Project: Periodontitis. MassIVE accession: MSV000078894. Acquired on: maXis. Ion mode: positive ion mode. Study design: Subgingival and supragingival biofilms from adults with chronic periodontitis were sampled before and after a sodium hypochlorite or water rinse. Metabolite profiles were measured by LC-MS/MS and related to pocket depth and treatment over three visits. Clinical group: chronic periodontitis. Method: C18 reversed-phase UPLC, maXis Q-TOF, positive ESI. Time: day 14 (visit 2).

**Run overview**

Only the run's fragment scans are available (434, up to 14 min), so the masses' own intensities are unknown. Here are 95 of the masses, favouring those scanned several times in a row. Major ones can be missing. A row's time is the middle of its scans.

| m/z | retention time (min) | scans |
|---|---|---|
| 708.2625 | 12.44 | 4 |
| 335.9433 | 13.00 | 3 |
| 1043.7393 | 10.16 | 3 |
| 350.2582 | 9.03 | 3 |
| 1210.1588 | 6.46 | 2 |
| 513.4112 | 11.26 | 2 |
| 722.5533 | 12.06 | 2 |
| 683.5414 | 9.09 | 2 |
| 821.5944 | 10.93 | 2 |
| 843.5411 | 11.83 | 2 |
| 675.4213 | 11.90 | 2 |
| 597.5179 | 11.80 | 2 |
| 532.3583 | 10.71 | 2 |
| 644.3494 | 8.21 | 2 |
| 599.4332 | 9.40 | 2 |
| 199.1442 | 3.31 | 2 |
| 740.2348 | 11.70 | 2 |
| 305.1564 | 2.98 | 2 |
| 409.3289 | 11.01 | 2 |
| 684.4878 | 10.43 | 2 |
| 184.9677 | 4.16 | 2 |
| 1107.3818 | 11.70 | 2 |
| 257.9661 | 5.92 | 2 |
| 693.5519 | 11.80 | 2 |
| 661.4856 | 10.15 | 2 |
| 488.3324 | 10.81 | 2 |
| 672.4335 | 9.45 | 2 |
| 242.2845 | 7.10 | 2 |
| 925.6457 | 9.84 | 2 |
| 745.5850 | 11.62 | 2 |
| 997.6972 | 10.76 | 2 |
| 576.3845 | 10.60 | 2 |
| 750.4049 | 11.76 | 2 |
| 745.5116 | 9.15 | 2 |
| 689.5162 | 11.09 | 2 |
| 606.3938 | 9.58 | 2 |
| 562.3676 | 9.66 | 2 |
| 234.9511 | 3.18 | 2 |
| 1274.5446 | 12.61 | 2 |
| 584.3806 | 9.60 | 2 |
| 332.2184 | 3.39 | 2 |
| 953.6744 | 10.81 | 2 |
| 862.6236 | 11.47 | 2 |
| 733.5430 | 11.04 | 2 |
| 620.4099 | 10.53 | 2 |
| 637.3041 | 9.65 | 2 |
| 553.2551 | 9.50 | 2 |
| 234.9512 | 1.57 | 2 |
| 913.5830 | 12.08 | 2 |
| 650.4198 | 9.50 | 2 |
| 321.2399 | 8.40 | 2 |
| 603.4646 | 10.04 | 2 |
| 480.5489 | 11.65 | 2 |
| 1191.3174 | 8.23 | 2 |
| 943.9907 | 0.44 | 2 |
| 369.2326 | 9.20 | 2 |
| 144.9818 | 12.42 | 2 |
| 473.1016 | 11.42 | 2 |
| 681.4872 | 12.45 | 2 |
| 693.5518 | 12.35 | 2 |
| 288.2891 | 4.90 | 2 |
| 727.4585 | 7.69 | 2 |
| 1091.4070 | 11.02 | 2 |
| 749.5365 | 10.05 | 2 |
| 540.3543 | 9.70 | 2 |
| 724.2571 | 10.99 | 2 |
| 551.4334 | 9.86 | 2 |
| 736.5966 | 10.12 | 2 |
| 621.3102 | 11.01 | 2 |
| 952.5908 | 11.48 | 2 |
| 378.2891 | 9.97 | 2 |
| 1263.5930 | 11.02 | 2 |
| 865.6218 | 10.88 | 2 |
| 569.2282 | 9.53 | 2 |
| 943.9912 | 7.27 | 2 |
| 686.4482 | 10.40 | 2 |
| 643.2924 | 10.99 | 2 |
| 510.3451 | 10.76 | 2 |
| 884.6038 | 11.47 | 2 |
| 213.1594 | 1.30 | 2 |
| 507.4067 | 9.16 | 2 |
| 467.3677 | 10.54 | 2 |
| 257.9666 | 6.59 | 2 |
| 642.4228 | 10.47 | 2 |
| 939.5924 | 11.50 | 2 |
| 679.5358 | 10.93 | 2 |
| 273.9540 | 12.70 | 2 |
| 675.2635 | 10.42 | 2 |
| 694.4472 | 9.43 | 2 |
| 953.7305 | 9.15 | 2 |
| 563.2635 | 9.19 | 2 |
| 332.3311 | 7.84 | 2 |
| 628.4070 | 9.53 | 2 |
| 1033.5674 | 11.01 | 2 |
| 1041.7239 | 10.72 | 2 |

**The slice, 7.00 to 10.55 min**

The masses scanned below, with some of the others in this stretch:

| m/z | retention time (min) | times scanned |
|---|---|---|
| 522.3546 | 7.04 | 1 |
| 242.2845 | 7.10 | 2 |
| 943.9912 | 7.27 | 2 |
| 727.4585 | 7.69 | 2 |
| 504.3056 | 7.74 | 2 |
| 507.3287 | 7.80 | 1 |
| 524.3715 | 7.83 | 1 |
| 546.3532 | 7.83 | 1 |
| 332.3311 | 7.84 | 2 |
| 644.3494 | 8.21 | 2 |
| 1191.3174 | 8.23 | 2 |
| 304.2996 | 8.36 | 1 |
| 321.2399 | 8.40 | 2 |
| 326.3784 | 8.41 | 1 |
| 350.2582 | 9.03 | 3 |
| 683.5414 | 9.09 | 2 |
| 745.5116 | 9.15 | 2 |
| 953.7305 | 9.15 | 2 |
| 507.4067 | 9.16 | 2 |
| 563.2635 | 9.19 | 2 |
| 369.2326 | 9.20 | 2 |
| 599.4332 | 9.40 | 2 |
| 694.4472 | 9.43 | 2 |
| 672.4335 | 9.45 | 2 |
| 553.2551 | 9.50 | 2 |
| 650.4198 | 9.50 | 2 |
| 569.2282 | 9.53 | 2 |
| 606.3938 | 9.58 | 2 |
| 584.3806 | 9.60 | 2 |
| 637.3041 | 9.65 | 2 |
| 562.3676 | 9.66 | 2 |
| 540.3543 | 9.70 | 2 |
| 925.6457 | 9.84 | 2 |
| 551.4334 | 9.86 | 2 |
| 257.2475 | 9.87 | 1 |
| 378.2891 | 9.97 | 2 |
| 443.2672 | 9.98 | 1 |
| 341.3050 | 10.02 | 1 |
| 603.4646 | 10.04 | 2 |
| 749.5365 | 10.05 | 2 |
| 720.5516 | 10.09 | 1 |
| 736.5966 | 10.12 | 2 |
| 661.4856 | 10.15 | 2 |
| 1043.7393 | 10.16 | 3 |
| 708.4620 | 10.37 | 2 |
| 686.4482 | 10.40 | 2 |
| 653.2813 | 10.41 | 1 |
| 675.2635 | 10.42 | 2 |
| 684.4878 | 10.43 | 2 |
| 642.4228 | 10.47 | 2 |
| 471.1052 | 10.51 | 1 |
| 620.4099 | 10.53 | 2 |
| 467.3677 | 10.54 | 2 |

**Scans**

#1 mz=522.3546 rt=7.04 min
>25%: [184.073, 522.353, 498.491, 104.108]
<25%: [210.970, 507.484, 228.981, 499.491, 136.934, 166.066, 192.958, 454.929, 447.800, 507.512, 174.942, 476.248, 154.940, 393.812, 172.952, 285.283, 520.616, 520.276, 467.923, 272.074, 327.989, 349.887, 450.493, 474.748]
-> Lipid: LPC 18:1 (C26H52NO7P, [M+H]+).
Peak assignments:
  m/z 522.353 C26H53NO7P+ precursor
  m/z 285.283 C18H37O2+
  m/z 184.073 C5H15NO4P+
  m/z 166.066 C12H8N+
  m/z 104.108 C5H14NO+

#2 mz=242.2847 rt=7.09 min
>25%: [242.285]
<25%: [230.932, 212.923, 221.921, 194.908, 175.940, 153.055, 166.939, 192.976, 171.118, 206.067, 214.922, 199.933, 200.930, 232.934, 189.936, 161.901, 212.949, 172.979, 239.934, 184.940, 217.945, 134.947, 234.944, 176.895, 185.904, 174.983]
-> Tentative composition C16H36N+.

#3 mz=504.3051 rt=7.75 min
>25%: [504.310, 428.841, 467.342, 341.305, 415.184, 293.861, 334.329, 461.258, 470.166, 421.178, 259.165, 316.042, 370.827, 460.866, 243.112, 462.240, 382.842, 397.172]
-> Tentative composition C23H48NNaO7P+. This scan alone may not settle the call. Much of the strong signal is not assigned to this ion.

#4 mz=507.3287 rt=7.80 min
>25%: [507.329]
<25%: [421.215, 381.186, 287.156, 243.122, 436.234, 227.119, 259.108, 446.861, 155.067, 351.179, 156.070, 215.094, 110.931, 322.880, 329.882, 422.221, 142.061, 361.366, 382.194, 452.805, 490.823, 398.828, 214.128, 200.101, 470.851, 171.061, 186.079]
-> Tentative composition C29H47O7+.

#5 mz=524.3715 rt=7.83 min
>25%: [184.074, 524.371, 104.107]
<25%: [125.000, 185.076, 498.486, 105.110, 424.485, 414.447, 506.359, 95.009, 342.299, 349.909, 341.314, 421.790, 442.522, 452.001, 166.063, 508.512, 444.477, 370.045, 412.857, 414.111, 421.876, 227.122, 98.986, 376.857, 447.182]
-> Lipid: LPC 18:0 (C26H54NO7P, [M+H]+). The spectrum gives chain length, not branching or attachment site.
Peak assignments:
  m/z 524.371 C26H55NO7P+ precursor
  m/z 506.359 C26H53NO6P+ (H2O lost)
  m/z 184.074 C5H15NO4P+
  m/z 125.000 C2H6O4P+
  m/z 104.107 C5H14NO+

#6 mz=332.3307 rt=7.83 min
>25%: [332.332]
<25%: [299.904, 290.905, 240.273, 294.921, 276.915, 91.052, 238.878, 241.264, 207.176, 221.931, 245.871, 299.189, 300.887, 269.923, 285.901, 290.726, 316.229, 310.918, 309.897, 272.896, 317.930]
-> Tentative composition C23H42N+.

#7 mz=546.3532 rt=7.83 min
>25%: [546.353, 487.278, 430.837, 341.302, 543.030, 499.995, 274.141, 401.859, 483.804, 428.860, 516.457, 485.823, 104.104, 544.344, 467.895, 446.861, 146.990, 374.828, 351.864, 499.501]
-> Elutes with scan 5, and the two masses fit one molecule, C26H54NO7P, as [M+H]+ there and [M+Na]+ here. A weak lead: LPC 18:0 or its isomer PC O-18:0, C26H54NO7P, [M+Na]+. Much of the strong signal is not assigned to this ion.

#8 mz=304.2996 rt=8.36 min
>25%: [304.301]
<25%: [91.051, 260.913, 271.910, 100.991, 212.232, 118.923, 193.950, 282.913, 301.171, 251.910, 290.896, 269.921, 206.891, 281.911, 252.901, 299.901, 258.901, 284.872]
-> Tentative composition C21H38N+.

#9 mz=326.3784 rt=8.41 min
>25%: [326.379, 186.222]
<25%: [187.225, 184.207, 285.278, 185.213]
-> [M]+ of C22H48N: Didecyl-dimethylammonium, CCCCCCCCCC[N+](C)(C)CCCCCCCCCC, or an isomer much like it. Class: Organonitrogen compounds.
Peak assignments:
  m/z 326.379 C22H48N+ precursor
  m/z 186.222 C12H28N+
  m/z 184.207 C12H26N+

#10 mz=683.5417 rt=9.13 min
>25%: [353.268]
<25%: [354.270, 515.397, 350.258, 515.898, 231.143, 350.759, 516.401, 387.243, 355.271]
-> The ion is C38H76NaO8+.

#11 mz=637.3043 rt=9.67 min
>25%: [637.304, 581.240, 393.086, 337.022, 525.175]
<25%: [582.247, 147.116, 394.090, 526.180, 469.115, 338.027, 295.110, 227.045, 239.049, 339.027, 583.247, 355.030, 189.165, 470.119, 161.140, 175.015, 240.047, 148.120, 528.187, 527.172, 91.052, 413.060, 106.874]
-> Tentative composition C33H51O8P2+.
Chance of each structure for C33H50O8P2 [M+H]+:
  CC(C)(C)c1ccc(OP2(=O)OCC3(CO2)COP(=O)(Oc2ccc(C(C)(C)C)cc2C(C)(C)C)OC3)c(C(C)(C)C)c1 0.47
  something else 0.53
Peak assignments:
  m/z 637.304 C33H51O8P2+ precursor
  m/z 581.240 C29H43O8P2+ (C4H8 lost)
  m/z 525.175 C25H35O8P2+
  m/z 469.115 C21H27O8P2+
  m/z 413.060 C17H19O8P2+
  m/z 393.086 C15H23O8P2+
  m/z 227.045 C10H12O4P+
  m/z 189.165 C14H21+
  m/z 175.015 C6H8O4P+
  m/z 147.116 C11H15+

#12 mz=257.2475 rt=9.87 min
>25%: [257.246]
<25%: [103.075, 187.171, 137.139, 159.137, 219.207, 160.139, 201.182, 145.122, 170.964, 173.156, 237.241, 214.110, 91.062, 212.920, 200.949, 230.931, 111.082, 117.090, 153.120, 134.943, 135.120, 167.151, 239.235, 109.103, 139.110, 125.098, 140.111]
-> Tentative composition C16H33O2+.

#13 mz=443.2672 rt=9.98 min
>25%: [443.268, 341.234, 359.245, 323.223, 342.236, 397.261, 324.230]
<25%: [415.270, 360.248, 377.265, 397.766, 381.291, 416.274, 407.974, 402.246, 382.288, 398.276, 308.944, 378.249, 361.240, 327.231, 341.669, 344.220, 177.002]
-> Mass differences fit CO to 415.270, CH2O2 to 397.261. Ranked ion formulas (unconfirmed): C21H39N4O4S+ 0.09. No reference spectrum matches.

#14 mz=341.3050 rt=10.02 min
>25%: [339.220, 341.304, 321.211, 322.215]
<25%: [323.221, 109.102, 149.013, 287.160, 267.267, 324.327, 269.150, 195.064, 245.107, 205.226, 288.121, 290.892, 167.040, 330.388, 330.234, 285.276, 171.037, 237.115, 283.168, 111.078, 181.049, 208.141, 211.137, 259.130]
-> Tentative composition C21H41O3+. This scan alone may not settle the call. Much of the strong signal is not assigned to this ion.

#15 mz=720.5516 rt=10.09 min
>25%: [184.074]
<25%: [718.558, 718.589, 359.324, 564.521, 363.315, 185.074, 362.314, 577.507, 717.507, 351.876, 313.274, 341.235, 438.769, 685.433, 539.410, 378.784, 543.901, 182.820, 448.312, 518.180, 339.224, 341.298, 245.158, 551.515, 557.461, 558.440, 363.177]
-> [M+H]+ of PC 31:0, C39H78NO8P (rule-based lipid annotation).
Peak assignments:
  m/z 557.461 C36H61O4+
  m/z 539.410 C28H60O7P+
  m/z 341.235 C19H33O5+
  m/z 313.274 C19H37O3+

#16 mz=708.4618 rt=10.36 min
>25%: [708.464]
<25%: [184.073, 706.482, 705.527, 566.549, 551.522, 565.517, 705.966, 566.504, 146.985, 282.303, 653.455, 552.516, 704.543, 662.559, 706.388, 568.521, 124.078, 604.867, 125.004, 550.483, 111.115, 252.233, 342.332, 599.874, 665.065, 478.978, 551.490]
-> Tentative composition C39H67NO8P+.

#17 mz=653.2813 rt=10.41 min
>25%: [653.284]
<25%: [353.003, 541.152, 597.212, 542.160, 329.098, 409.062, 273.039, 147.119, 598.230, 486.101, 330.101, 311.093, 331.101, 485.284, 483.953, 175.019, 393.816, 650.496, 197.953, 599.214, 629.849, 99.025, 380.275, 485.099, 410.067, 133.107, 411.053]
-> Ranked ion formulas (unconfirmed): C32H45O14+ 0.18. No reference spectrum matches.

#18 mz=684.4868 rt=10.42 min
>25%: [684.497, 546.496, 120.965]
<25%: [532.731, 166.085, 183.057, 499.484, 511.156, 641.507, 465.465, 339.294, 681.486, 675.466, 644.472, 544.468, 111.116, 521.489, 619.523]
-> C36H72NNaO7P+; most likely C36H72NO7P as [M+Na]+. No structure assigned. This scan alone may not settle the call.
Peak assignments:
  m/z 684.497 C36H72NNaO7P+ precursor
  m/z 465.465 C31H61O2+
  m/z 111.116 C8H15+

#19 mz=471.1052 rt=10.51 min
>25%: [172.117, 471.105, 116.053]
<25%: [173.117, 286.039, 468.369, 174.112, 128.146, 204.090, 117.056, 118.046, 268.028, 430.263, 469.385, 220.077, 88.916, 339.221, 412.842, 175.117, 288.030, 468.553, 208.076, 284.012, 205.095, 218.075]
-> Likely aluminium adduct ion: AlC17H25O12Na+.

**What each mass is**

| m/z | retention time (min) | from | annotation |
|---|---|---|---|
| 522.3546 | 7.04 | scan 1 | LPC 18:1, C26H52NO7P [M+H]+ |
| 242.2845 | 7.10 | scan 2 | tentatively C16H36N+ |
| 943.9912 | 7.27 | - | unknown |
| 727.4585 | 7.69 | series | likely an ethoxylated polymer, one of a series 44.026 Da apart in neutral mass |
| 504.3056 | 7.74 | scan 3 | tentatively C23H48NNaO7P+ (the spectrum may be mixed) |
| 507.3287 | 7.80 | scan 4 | tentatively C29H47O7+ |
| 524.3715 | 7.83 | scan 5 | LPC 18:0, C26H54NO7P [M+H]+ |
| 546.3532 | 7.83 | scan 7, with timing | probably [M+Na]+ of the molecule that gives 524.3715 (LPC 18:0) |
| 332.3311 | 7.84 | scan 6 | tentatively C23H42N+ |
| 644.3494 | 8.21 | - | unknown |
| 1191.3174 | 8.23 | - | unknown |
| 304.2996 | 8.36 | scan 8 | tentatively C21H38N+ |
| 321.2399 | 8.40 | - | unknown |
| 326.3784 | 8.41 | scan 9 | Didecyl-dimethylammonium or an isomer, C22H48N [M]+, usually a lab contaminant |
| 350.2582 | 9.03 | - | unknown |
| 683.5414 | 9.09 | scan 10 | C38H76NaO8+ |
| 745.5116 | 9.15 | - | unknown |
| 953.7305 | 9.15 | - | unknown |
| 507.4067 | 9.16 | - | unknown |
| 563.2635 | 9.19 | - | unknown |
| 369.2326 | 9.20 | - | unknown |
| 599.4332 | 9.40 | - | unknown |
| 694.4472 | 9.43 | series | likely an ethoxylated polymer, one of a series 44.026 Da apart in neutral mass |
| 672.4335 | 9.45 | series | likely an ethoxylated polymer, one of a series 44.026 Da apart in neutral mass |
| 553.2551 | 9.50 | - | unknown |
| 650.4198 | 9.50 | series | likely an ethoxylated polymer, one of a series 44.026 Da apart in neutral mass |
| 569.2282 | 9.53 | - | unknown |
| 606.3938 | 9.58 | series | likely an ethoxylated polymer, one of a series 44.026 Da apart in neutral mass |
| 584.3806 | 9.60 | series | likely an ethoxylated polymer, one of a series 44.026 Da apart in neutral mass |
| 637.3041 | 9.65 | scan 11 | tentatively C33H51O8P2+ |
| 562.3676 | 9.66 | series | likely an ethoxylated polymer, one of a series 44.026 Da apart in neutral mass |
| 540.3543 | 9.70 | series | likely an ethoxylated polymer, one of a series 44.026 Da apart in neutral mass |
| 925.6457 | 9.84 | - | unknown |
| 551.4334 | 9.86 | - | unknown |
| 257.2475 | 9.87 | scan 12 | tentatively C16H33O2+ |
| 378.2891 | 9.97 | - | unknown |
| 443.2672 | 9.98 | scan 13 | unknown |
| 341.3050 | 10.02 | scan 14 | tentatively C21H41O3+ (the spectrum may be mixed) |
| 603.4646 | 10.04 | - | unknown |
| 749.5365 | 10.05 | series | likely an ethoxylated polymer, one of a series 44.026 Da apart in neutral mass |
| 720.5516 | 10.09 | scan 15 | PC 31:0, C39H78NO8P [M+H]+ |
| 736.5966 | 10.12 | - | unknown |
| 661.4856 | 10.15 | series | likely an ethoxylated polymer, one of a series 44.026 Da apart in neutral mass |
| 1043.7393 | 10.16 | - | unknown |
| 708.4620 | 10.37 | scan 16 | tentatively C39H67NO8P+, in a PEG-type series, so probably a contaminant |
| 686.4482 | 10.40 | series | likely an ethoxylated polymer, one of a series 44.026 Da apart in neutral mass |
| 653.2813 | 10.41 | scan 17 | unknown |
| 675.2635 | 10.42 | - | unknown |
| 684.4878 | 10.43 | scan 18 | probably C36H72NO7P [M+Na]+ |
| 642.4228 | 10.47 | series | likely an ethoxylated polymer, one of a series 44.026 Da apart in neutral mass |
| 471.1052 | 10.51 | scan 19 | probably an aluminium adduct ion |
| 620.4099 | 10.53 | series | likely an ethoxylated polymer, one of a series 44.026 Da apart in neutral mass |
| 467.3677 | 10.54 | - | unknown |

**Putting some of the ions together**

- At 7.83 min, 2 masses probably come from one molecule, LPC 18:0 (C26H54NO7P): 524.3715 [M+H]+ and 546.3532 [M+Na]+.